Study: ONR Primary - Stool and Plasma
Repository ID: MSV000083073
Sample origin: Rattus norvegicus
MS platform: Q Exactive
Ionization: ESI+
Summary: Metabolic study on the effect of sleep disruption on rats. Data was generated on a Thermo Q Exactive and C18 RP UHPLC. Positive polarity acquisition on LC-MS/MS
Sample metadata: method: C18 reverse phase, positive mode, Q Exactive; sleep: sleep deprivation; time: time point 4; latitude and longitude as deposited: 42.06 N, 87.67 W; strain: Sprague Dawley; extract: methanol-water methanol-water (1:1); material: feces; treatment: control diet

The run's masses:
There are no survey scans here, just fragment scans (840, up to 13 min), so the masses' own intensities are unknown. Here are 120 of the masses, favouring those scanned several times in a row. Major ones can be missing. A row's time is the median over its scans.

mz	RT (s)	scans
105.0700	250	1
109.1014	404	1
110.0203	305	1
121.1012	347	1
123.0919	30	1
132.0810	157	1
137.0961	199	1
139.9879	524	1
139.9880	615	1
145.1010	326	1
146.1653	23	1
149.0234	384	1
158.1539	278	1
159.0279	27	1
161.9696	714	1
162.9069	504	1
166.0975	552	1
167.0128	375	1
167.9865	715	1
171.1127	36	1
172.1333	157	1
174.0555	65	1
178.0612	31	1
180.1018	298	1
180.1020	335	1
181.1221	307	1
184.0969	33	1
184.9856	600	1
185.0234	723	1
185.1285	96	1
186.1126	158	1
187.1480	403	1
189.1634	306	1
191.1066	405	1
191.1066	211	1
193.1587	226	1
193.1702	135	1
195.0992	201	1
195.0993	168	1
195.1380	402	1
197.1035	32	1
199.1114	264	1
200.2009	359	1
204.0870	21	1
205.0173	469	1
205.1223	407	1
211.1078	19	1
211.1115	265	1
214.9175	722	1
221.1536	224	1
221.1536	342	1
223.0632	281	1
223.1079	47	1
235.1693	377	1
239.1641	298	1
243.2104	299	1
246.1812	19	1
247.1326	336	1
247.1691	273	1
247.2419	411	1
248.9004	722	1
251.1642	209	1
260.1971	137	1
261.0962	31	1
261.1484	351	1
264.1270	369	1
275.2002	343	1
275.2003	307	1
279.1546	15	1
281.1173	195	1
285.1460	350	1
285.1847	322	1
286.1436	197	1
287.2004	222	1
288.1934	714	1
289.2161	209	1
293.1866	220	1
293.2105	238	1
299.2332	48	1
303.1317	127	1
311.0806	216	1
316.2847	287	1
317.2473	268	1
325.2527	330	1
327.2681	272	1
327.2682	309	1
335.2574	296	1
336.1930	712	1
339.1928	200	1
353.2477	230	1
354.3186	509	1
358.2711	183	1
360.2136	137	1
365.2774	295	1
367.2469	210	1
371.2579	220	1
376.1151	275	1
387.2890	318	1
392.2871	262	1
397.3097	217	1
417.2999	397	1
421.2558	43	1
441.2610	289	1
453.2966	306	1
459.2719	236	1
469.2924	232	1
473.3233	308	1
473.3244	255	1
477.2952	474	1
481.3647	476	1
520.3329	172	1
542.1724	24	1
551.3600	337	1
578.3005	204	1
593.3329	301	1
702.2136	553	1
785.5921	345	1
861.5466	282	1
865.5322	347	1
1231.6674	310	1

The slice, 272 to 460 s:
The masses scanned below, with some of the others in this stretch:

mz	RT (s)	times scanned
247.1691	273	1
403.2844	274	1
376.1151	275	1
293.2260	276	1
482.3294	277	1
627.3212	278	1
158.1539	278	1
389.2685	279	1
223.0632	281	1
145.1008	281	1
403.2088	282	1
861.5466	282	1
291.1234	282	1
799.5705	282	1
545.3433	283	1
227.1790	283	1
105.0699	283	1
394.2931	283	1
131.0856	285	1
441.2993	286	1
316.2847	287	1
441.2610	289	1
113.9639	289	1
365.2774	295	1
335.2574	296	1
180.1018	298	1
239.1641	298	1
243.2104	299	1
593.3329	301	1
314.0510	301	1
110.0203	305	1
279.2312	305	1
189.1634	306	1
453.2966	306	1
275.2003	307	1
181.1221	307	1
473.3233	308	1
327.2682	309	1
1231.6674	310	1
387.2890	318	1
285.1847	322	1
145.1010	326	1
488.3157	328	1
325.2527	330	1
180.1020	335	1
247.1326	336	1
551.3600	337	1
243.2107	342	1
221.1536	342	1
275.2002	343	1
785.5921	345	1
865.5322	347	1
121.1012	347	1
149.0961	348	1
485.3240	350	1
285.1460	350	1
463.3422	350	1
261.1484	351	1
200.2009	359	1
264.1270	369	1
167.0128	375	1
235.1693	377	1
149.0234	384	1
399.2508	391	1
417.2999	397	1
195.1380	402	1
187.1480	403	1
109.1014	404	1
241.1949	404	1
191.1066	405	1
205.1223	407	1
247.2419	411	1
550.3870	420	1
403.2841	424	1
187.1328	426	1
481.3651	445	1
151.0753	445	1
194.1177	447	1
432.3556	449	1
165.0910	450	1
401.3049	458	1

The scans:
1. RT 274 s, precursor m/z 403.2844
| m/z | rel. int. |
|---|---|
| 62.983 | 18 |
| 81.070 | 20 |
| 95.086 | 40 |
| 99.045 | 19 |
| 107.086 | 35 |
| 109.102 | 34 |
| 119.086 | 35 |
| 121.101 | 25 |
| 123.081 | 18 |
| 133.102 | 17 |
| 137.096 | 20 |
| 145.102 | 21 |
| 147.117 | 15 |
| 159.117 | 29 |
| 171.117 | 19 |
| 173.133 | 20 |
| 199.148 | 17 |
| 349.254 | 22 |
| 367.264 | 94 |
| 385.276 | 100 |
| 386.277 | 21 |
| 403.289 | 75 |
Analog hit: Muricholic acid | CC(CCC(=O)O)C1CCC2C3C(O)C(O)C4CC(O)CCC4(C)C3CCC12C | [M+H-2H2O]+ | delta +30.0106 | +CH2O. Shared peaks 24, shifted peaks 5. Ion formula C25H39O4+. The link is tentative.
Peaks: m/z 81.070 C6H9+; m/z 95.086 C7H11+; m/z 99.045 C5H7O2+; m/z 107.086 C8H11+; m/z 109.102 C8H13+; m/z 119.086 C9H11+; m/z 121.101 C9H13+; m/z 123.081 C8H11O+; m/z 133.102 C10H13+; m/z 137.096 C9H13O+; m/z 145.102 C11H13+; m/z 147.117 C11H15+; m/z 159.117 C12H15+; m/z 173.133 C13H17+; m/z 199.148 C15H19+; m/z 349.254 C25H33O+ (3 H2O lost); m/z 367.264 C25H35O2+ (2 H2O lost); m/z 385.276 C25H37O3+ (H2O lost); m/z 403.289 precursor

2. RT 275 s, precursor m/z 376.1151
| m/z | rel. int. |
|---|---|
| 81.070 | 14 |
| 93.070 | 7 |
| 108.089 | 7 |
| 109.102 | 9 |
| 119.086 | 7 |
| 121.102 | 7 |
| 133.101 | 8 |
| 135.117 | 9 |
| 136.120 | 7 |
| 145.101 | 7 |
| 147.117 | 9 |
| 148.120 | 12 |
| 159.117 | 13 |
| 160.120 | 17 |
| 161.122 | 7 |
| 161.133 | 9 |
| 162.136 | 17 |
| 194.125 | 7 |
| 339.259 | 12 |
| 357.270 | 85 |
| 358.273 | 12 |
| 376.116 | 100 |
Composition C20H19NNaO5+; not identified further. This ion alone may not settle the call. Some main peaks are unassigned, so the spectrum may be mixed.

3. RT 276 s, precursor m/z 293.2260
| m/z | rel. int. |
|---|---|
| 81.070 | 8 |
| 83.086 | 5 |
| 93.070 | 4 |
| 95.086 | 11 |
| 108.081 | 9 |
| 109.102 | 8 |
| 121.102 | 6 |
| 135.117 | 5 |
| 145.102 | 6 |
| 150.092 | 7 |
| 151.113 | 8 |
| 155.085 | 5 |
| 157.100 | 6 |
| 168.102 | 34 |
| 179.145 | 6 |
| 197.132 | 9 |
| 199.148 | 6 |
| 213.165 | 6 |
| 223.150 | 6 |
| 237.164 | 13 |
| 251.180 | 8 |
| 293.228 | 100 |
Tentative composition C22H29+. This ion alone may not settle the call.
Peaks: m/z 81.070 C6H9+; m/z 83.086 C6H11+; m/z 93.070 C7H9+; m/z 95.086 C7H11+ (C15H18 lost); m/z 109.102 C8H13+ (C14H16 lost); m/z 121.102 C9H13+ (C13H16 lost); m/z 135.117 C10H15+ (C12H14 lost); m/z 145.102 C11H13+ (C11H16 lost); m/z 197.132 C15H17+ (C7H12 lost); m/z 199.148 C15H19+ (C7H10 lost); m/z 213.165 C16H21+ (C6H8 lost); m/z 223.150 C17H19+ (C5H10 lost); m/z 237.164 C18H21+ (C4H8 lost); m/z 251.180 C19H23+ (C3H6 lost); m/z 293.228 precursor

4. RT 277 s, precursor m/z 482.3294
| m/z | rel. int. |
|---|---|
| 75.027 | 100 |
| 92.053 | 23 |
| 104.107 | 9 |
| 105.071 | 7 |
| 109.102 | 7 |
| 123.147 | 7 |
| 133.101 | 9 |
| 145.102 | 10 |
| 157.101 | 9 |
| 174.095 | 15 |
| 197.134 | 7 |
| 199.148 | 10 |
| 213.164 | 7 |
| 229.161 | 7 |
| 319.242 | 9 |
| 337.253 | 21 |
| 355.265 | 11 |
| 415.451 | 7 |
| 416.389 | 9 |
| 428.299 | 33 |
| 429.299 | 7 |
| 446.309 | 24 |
Tentatively CSCCNC(=O)CCC(C)C1CCC2C3C(O)C(O)C4CC(O)CCC4(C)C3CCC12C (C27H47NO4S, [M+H]+).
Possible structures for C27H47NO4S [M+H]+ (probability): CSCCNC(=O)CCC(C)C1CCC2C3C(O)C(O)C4CC(O)CCC4(C)C3CCC12C (53%); CSCCNC(=O)CCC(C)C1CCC2C3C(O)CC4CC(O)CCC4(C)C3CC(O)C12C (17%); none of these (30%)
Peaks: m/z 75.027 C3H7S+; m/z 92.053 C3H10NS+; m/z 104.107 C5H14NO+; m/z 105.071 C8H9+; m/z 109.102 C8H13+; m/z 133.101 C10H13+; m/z 145.102 C11H13+; m/z 157.101 C12H13+; m/z 174.095 C8H16NOS+; m/z 197.134 C15H17+; m/z 199.148 C15H19+; m/z 213.164 C16H21+; m/z 319.242 C24H31+; m/z 337.253 C24H33O+; m/z 355.265 C24H35O2+; m/z 428.299 C27H42NOS+ (3 H2O lost); m/z 446.309 C27H44NO2S+ (2 H2O lost)

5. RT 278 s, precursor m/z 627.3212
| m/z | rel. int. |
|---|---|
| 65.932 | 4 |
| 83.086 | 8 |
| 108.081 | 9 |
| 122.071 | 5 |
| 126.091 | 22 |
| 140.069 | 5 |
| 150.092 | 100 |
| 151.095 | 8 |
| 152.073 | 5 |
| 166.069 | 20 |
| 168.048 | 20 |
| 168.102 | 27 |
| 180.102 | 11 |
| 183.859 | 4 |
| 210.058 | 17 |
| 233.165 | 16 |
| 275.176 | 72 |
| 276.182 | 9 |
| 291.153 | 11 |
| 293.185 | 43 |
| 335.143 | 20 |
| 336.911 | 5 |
Tentative composition C33H47N4O6S+.
Peaks: m/z 83.086 C6H11+; m/z 108.081 C7H10N+; m/z 122.071 C6H8N3+; m/z 126.091 C7H12NO+; m/z 150.092 C9H12NO+; m/z 166.069 C9H12NS+; m/z 168.048 C8H10NOS+; m/z 168.102 C9H14NO2+; m/z 180.102 C10H14NO2+; m/z 210.058 C10H12NO2S+; m/z 233.165 C14H21N2O+; m/z 275.176 C16H23N2O2+; m/z 291.153 C16H23N2OS+

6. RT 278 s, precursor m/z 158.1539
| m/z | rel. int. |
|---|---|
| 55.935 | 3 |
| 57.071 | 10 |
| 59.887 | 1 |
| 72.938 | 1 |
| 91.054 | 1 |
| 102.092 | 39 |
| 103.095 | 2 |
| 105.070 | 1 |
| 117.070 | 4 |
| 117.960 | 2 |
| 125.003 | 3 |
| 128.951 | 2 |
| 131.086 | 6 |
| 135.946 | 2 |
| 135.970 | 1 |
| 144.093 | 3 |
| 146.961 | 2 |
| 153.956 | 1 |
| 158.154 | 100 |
Likely formula C9H19NO ([M+H]+, ion C9H20NO+). This scan alone may not settle the call.
Peaks: m/z 57.071 C4H9+ (C5H11NO lost); m/z 102.092 C5H12NO+ (C4H8 lost); m/z 158.154 precursor

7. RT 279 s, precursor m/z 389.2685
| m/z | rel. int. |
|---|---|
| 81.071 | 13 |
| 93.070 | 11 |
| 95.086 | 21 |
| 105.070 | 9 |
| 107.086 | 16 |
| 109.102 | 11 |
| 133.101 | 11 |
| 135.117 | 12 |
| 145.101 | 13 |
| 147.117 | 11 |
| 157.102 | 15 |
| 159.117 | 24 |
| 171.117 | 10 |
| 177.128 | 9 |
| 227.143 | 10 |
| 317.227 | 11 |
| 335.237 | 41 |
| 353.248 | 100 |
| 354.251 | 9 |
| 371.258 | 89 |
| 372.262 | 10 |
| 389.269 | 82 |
Likely formula C24H40O6 ([M+H-2H2O]+, ion C24H37O4+).
Possible structures (probability): 3beta,7alpha,12alpha-Trihydroxychol-5-en-24-oic Acid, CC(CCC(=O)O)C1CCC2C3C(O)C=C4CC(O)CCC4(C)C3CC(O)C12C as [M+H-H2O]+ (11%); CC(CCC(=O)O)C1CCC2C3C(O)C(O)C4CC(O)CCC4(C)C3CC(O)C12C as [M+H-2H2O]+ (5%); CC(CCC(=O)O)C1CCC2C3C(=O)C(O)C4CC(O)CCC4(C)C3CCC12C as [M+H-H2O]+ (4%); none of these (80%)
Peaks: m/z 81.071 C6H9+; m/z 93.070 C7H9+; m/z 95.086 C7H11+; m/z 105.070 C8H9+; m/z 107.086 C8H11+; m/z 109.102 C8H13+; m/z 133.101 C10H13+; m/z 135.117 C10H15+; m/z 145.101 C11H13+; m/z 147.117 C11H15+; m/z 157.102 C12H13+; m/z 159.117 C12H15+; m/z 171.117 C13H15+; m/z 177.128 C12H17O+; m/z 227.143 C16H19O+ (C8H18O3 lost); m/z 317.227 C24H29+; m/z 335.237 C24H31O+ (3 H2O lost); m/z 353.248 C24H33O2+ (2 H2O lost); m/z 371.258 C24H35O3+ (H2O lost); m/z 389.269 precursor

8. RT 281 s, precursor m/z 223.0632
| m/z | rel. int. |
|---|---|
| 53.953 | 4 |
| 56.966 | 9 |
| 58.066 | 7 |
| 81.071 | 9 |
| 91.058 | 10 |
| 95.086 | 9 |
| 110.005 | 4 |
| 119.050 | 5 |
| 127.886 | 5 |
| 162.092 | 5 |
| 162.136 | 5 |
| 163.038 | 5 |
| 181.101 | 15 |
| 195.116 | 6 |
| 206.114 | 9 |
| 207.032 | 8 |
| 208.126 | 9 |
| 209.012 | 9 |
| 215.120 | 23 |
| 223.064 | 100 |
By mass alone: 95.086 C7H11+, 81.071 C6H9+, 58.066 C3H8N+.

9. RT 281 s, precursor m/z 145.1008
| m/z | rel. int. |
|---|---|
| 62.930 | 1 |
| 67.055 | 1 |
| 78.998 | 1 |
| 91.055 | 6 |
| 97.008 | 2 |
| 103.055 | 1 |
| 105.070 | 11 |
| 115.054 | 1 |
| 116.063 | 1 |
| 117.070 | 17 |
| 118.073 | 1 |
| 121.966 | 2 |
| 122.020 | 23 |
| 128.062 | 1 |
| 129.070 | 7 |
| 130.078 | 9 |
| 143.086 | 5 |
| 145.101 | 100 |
Composition C11H13+; not identified further.
Possible structures for C11H14O [M+H-H2O]+ (probability): 4-methyl-1,2,3,4-tetrahydronaphthalen-1-ol, CC1CCC(O)c2ccccc21 (4%); 1-methyl-3,4-dihydro-2H-naphthalen-1-ol, CC1(O)CCCc2ccccc21 (4%); 2,2-dimethyl-1,3-dihydroinden-1-ol, CC1(C)Cc2ccccc2C1O (3%); none of these (89%)
Peaks: m/z 67.055 C5H7+ (C6H6 lost); m/z 91.055 C7H7+ (C4H6 lost); m/z 103.055 C8H7+ (C3H6 lost); m/z 105.070 C8H9+ (C3H4 lost); m/z 115.054 C9H7+ (C2H6 lost); m/z 117.070 C9H9+ (C2H4 lost); m/z 129.070 C10H9+ (CH4 lost); m/z 130.078 C10H10+•; m/z 145.101 precursor

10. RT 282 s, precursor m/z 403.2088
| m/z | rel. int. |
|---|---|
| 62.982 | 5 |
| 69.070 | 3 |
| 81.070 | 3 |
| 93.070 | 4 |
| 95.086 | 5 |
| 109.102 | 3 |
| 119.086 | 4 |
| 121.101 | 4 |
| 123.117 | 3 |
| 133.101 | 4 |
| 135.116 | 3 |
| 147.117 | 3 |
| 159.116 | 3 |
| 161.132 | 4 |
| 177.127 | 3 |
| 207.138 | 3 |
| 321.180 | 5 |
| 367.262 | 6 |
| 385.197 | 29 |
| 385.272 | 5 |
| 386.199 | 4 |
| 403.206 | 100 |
Formula candidates: C18H31N2O8+ 0.11. By mass alone: 161.132 C12H17+, 147.117 C11H15+, 133.101 C10H13+, 123.117 C9H15+, 121.101 C9H13+, 119.086 C9H11+, 109.102 C8H13+, 95.086 C7H11+, 93.070 C7H9+, 81.070 C6H9+, 69.070 C5H9+.

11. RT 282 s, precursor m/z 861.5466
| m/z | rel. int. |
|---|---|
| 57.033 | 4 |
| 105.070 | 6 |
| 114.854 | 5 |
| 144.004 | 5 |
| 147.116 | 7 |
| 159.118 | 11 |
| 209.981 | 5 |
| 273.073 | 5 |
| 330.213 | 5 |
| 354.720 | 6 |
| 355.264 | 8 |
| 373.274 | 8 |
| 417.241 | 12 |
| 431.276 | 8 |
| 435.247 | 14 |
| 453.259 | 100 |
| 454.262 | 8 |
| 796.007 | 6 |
By mass alone: 159.118 C12H15+, 105.070 C8H9+.

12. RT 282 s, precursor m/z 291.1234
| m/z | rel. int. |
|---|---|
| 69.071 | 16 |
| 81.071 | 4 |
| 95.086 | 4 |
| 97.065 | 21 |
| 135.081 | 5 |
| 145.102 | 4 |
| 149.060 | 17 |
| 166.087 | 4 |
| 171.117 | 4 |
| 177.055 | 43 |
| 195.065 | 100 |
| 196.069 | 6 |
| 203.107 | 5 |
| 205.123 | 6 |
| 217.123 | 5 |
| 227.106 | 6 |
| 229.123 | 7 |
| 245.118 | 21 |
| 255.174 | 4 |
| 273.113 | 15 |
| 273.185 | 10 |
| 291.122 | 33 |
Likely formula C16H18O5 ([M+H]+, ion C16H19O5+).
Peaks: m/z 69.071 C5H9+; m/z 81.071 C6H9+; m/z 97.065 C6H9O+ (C10H10O4 lost); m/z 135.081 C9H11O+ (C7H8O4 lost); m/z 149.060 C9H9O2+ (C7H10O3 lost); m/z 171.117 C13H15+ (C3H4O5 lost); m/z 177.055 C10H9O3+ (C6H10O2 lost); m/z 195.065 C10H11O4+ (C6H8O lost); m/z 203.107 C13H15O2+ (C3H4O3 lost); m/z 205.123 C13H17O2+ (C3H2O3 lost); m/z 217.123 C14H17O2+ (C2H2O3 lost); m/z 227.106 C15H15O2+ (CH2O2 + H2O lost); m/z 229.123 C15H17O2+ (CH2O3 lost); m/z 245.118 C15H17O3+ (CH2O2 lost); m/z 273.113 C16H17O4+ (H2O lost); m/z 291.122 precursor

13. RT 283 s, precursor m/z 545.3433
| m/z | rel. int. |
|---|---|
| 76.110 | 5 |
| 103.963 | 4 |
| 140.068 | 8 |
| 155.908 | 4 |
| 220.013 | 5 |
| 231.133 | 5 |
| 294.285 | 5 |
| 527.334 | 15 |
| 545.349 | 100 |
Tentative composition C30H50NaO7+. This scan alone may not settle the call.

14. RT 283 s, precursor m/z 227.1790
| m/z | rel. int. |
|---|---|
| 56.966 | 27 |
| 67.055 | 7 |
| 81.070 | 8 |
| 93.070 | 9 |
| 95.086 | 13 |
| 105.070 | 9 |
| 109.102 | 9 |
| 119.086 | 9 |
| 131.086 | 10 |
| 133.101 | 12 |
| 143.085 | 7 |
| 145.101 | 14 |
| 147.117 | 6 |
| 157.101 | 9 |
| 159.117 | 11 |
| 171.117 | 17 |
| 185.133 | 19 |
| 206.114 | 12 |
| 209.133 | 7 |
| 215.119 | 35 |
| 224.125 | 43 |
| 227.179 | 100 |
Tentative composition C17H23+.
Peaks: m/z 67.055 C5H7+ (C12H16 lost); m/z 81.070 C6H9+ (C11H14 lost); m/z 93.070 C7H9+ (C10H14 lost); m/z 95.086 C7H11+ (C10H12 lost); m/z 105.070 C8H9+ (C9H14 lost); m/z 109.102 C8H13+ (C9H10 lost); m/z 119.086 C9H11+ (C8H12 lost); m/z 131.086 C10H11+ (C7H12 lost); m/z 133.101 C10H13+ (C7H10 lost); m/z 143.085 C11H11+ (C6H12 lost); m/z 145.101 C11H13+ (C6H10 lost); m/z 147.117 C11H15+ (C6H8 lost); m/z 157.101 C12H13+ (C5H10 lost); m/z 159.117 C12H15+ (C5H8 lost); m/z 171.117 C13H15+ (C4H8 lost); m/z 185.133 C14H17+ (C3H6 lost); m/z 227.179 precursor

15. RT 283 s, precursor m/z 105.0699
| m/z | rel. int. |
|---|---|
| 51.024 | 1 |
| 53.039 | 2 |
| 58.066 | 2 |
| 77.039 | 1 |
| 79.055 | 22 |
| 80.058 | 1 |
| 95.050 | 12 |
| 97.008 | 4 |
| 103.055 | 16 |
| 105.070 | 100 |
Composition C8H9+; not identified further.

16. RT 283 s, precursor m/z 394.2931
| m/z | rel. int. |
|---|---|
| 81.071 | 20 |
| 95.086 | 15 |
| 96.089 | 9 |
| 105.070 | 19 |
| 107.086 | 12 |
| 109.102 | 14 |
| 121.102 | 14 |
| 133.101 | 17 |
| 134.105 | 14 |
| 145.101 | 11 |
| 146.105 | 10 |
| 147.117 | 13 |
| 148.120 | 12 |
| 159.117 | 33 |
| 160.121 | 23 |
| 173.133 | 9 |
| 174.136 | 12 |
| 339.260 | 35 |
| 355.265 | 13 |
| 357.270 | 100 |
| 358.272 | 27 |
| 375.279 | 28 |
By mass alone: 173.133 C13H17+, 159.117 C12H15+, 147.117 C11H15+, 145.101 C11H13+, 133.101 C10H13+, 121.102 C9H13+, 109.102 C8H13+, 107.086 C8H11+, 105.070 C8H9+, 95.086 C7H11+, 81.071 C6H9+.

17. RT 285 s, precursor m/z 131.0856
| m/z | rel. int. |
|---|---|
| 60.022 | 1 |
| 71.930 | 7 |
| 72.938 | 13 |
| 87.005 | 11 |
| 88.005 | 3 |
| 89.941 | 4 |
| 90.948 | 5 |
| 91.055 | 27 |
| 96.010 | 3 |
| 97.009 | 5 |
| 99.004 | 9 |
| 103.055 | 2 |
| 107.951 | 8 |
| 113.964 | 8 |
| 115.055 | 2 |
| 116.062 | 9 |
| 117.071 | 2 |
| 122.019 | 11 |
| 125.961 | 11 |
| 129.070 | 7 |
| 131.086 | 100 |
Composition C10H11+; not identified further. This scan alone may not settle the call.

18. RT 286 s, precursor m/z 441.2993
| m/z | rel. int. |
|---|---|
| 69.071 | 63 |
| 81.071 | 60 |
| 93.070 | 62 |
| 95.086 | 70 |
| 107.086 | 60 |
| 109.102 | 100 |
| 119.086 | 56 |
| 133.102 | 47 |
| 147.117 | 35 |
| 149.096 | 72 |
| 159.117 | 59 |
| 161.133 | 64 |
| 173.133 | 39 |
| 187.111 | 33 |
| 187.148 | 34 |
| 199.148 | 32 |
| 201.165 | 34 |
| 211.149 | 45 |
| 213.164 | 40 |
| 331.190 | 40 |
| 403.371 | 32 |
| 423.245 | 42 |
Composition C28H41O4+; not identified further.
Peaks: m/z 69.071 C5H9+; m/z 81.071 C6H9+; m/z 93.070 C7H9+; m/z 95.086 C7H11+; m/z 107.086 C8H11+; m/z 109.102 C8H13+; m/z 119.086 C9H11+; m/z 133.102 C10H13+; m/z 147.117 C11H15+; m/z 149.096 C10H13O+; m/z 159.117 C12H15+; m/z 161.133 C12H17+; m/z 173.133 C13H17+; m/z 187.148 C14H19+; m/z 199.148 C15H19+; m/z 201.165 C15H21+; m/z 211.149 C16H19+; m/z 213.164 C16H21+; m/z 331.190 C20H27O4+ (C8H14 lost)

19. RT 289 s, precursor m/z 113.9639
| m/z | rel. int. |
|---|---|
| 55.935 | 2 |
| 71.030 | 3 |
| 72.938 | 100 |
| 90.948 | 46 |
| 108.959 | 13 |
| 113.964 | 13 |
Probably not a sample metabolite as such: iron adduct ion, FeC2H4NO+.

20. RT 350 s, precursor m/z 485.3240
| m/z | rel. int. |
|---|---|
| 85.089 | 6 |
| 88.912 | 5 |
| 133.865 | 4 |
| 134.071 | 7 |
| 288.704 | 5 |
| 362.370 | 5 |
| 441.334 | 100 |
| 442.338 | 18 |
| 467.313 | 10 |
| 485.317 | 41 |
Likely formula C28H46O5 ([M+Na]+, ion C28H46NaO5+). Class: Steroids and steroid derivatives.
Peaks: m/z 441.334 C27H46NaO3+ (CO2 lost); m/z 467.313 C28H44NaO4+ (H2O lost)

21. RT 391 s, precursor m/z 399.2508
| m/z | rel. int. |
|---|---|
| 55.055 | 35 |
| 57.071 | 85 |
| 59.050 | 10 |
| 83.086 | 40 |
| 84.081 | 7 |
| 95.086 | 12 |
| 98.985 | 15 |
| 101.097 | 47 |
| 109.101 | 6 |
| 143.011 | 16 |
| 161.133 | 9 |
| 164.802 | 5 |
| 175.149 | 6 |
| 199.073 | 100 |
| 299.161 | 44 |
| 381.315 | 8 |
Composition C18H40O7P+; not identified further.
Peaks: m/z 55.055 C4H7+; m/z 57.071 C4H9+; m/z 59.050 C3H7O+; m/z 83.086 C6H11+; m/z 95.086 C7H11+; m/z 98.985 H4O4P+; m/z 101.097 C6H13O+; m/z 109.101 C8H13+; m/z 143.011 C2H8O5P+; m/z 161.133 C12H17+; m/z 175.149 C13H19+; m/z 199.073 C6H16O5P+; m/z 299.161 C12H28O6P+ (C6H12O lost)

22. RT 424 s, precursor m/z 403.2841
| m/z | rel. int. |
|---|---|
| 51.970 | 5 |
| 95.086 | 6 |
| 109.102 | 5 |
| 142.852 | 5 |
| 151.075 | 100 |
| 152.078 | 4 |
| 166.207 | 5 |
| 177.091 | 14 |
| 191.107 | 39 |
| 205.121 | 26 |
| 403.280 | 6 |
Composition C25H39O4+; not identified further.
Peaks: m/z 95.086 C7H11+; m/z 109.102 C8H13+; m/z 151.075 C9H11O2+; m/z 177.091 C11H13O2+; m/z 191.107 C12H15O2+

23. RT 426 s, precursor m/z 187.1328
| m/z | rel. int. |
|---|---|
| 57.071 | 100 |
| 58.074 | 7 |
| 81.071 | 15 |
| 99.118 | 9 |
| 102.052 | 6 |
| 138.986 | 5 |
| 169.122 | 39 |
Likely formula C10H18O3 ([M+H]+, ion C10H19O3+).
Peaks: m/z 57.071 C4H9+ (C6H10O3 lost); m/z 81.071 C6H9+ (C4H10O3 lost); m/z 99.118 C7H15+ (C3H4O3 lost); m/z 169.122 C10H17O2+ (H2O lost)

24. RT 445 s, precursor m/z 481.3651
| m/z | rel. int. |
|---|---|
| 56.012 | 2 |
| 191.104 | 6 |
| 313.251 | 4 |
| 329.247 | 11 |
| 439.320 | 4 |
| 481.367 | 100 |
Tentative composition C30H50NaO3+.
Peaks: m/z 191.104 C10H16NaO2+; m/z 313.251 C20H34NaO+ (C10H16O2 lost); m/z 329.247 C20H34NaO2+ (C10H16O lost); m/z 439.320 C27H44NaO3+ (C3H6 lost); m/z 481.367 precursor

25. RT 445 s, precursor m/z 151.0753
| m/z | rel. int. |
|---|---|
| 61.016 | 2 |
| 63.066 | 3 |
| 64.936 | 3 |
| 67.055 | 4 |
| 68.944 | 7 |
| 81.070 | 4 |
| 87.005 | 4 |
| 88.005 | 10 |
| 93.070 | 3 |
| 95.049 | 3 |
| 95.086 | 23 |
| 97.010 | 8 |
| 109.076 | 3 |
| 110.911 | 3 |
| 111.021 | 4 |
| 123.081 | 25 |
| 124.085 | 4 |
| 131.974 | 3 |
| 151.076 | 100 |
Composition C9H11O2+; not identified further.
Peaks: m/z 67.055 C5H7+ (C4H4O2 lost); m/z 81.070 C6H9+ (C3H2O2 lost); m/z 93.070 C7H9+ (C2H2O2 lost); m/z 95.049 C6H7O+ (C3H4O lost); m/z 95.086 C7H11+ (C2O2 lost); m/z 123.081 C8H11O+ (CO lost); m/z 151.076 precursor

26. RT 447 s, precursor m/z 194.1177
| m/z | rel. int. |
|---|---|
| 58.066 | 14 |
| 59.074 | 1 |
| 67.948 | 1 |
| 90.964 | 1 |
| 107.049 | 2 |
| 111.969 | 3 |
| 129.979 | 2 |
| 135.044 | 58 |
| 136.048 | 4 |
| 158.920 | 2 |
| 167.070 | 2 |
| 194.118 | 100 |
Tentatively (4-carboxyphenyl)methyl-trimethylazanium, C[N+](C)(C)Cc1ccc(C(=O)O)cc1 (C11H16NO2, [M]+).
Possible structures for C11H16NO2 [M]+ (probability): (4-carboxyphenyl)methyl-trimethylazanium, C[N+](C)(C)Cc1ccc(C(=O)O)cc1 (58%); (3-carboxyphenyl)methyl-trimethylazanium, C[N+](C)(C)Cc1cccc(C(=O)O)c1 (6%); none of these (36%)
Peaks: m/z 58.066 C3H8N+ (C8H8O2 lost); m/z 135.044 C8H7O2+ (C3H9N lost); m/z 194.118 precursor

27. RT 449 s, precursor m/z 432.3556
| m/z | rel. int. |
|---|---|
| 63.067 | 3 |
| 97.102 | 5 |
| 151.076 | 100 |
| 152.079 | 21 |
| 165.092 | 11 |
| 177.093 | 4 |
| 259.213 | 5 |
Tentative composition C28H47O3+. The selected precursor is its M+1 isotope peak.

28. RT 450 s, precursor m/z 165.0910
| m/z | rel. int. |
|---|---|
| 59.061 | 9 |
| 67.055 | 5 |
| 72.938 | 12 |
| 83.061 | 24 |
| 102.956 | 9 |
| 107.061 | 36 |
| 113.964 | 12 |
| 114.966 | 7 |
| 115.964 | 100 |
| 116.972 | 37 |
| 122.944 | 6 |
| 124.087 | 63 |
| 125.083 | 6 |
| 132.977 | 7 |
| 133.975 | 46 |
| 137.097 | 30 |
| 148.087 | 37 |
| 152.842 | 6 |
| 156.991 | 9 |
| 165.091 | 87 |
Tentative composition C10H13O2+. Some main peaks are unassigned, so the spectrum may be mixed.

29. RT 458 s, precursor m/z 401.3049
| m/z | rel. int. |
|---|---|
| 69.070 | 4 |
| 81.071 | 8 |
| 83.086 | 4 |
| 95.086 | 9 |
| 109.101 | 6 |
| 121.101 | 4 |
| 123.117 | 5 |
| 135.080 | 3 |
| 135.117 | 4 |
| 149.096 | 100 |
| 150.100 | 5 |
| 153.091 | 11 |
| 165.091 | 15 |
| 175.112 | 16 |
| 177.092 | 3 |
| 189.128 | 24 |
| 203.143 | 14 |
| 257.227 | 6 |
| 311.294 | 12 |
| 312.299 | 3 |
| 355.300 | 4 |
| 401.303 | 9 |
Tentative composition C26H41O3+.
Peaks: m/z 81.071 C6H9+; m/z 95.086 C7H11+; m/z 109.101 C8H13+; m/z 121.101 C9H13+; m/z 123.117 C9H15+; m/z 149.096 C10H13O+; m/z 153.091 C9H13O2+; m/z 165.091 C10H13O2+; m/z 175.112 C12H15O+; m/z 189.128 C13H17O+; m/z 203.143 C14H19O+ (C12H22O2 lost); m/z 257.227 C19H29+ (C7H12O3 lost); m/z 355.300 C25H39O+ (CH2O2 lost); m/z 401.303 precursor

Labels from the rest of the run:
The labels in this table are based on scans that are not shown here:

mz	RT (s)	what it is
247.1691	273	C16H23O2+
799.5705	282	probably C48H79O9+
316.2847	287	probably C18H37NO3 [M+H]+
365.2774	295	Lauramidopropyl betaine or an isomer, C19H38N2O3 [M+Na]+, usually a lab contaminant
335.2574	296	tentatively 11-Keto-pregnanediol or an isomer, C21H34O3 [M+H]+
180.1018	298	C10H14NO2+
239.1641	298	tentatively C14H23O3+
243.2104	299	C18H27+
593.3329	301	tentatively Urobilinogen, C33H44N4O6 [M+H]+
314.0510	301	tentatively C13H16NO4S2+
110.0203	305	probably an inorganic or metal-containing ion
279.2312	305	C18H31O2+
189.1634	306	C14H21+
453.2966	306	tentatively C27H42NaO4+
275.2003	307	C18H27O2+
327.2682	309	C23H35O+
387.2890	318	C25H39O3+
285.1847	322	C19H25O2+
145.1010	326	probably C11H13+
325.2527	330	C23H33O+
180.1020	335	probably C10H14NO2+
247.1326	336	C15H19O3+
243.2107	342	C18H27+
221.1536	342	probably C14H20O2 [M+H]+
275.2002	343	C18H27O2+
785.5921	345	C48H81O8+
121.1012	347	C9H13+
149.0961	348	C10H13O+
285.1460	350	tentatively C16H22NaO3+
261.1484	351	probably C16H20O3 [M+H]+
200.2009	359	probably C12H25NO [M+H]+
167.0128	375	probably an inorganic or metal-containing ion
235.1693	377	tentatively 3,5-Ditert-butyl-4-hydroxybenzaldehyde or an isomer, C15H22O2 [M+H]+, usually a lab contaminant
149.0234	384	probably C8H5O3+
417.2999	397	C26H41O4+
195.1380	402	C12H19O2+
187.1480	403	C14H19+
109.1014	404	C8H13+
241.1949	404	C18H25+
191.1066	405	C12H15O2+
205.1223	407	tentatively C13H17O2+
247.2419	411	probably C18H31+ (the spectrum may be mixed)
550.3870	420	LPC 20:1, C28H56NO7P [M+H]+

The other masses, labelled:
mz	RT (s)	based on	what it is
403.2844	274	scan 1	C25H39O4+
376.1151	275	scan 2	probably C20H19NNaO5+ (the spectrum may be mixed)
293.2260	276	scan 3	tentatively C22H29+
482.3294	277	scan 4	tentatively CSCCNC(=O)CCC(C)C1CCC2C3C(O)C(O)C4CC(O)CCC4(C)C3CCC12C, C27H47NO4S [M+H]+
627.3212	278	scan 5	tentatively C33H47N4O6S+
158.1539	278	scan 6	probably C9H19NO [M+H]+
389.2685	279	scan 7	probably C24H40O6 [M+H-2H2O]+
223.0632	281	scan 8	unknown
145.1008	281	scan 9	C11H13+
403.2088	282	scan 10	unknown
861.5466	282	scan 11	unknown
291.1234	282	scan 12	probably C16H18O5 [M+H]+
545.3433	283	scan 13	tentatively C30H50NaO7+
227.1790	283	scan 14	tentatively C17H23+
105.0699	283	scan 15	probably C8H9+
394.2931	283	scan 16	unknown
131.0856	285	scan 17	probably C10H11+
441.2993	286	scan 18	C28H41O4+
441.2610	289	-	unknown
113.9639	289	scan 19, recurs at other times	probably an iron adduct ion (perhaps background, or a peak's tail)
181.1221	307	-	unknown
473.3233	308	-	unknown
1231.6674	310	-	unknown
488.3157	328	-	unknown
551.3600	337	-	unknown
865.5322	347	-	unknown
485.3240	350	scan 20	probably C28H46O5 [M+Na]+
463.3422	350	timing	probably [M+H]+ of the molecule that gives 485.3240 (C28H46O5)
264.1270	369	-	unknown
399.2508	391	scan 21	C18H40O7P+
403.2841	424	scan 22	C25H39O4+
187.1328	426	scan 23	probably C10H18O3 [M+H]+
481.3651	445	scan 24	tentatively C30H50NaO3+
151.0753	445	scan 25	C9H11O2+
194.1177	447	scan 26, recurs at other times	tentatively (4-carboxyphenyl)methyl-trimethylazanium, C11H16NO2 [M]+, usually a lab contaminant (perhaps background, or a peak's tail)
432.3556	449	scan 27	perhaps an isotope peak of C28H47O3+
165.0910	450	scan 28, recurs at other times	tentatively C10H13O2+ (the spectrum may be mixed) (perhaps background, or a peak's tail)
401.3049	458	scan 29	tentatively C26H41O3+

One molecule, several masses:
- At 350 s, 2 masses probably come from one molecule, C28H46O5: 485.3240 [M+Na]+ and 463.3422 [M+H]+.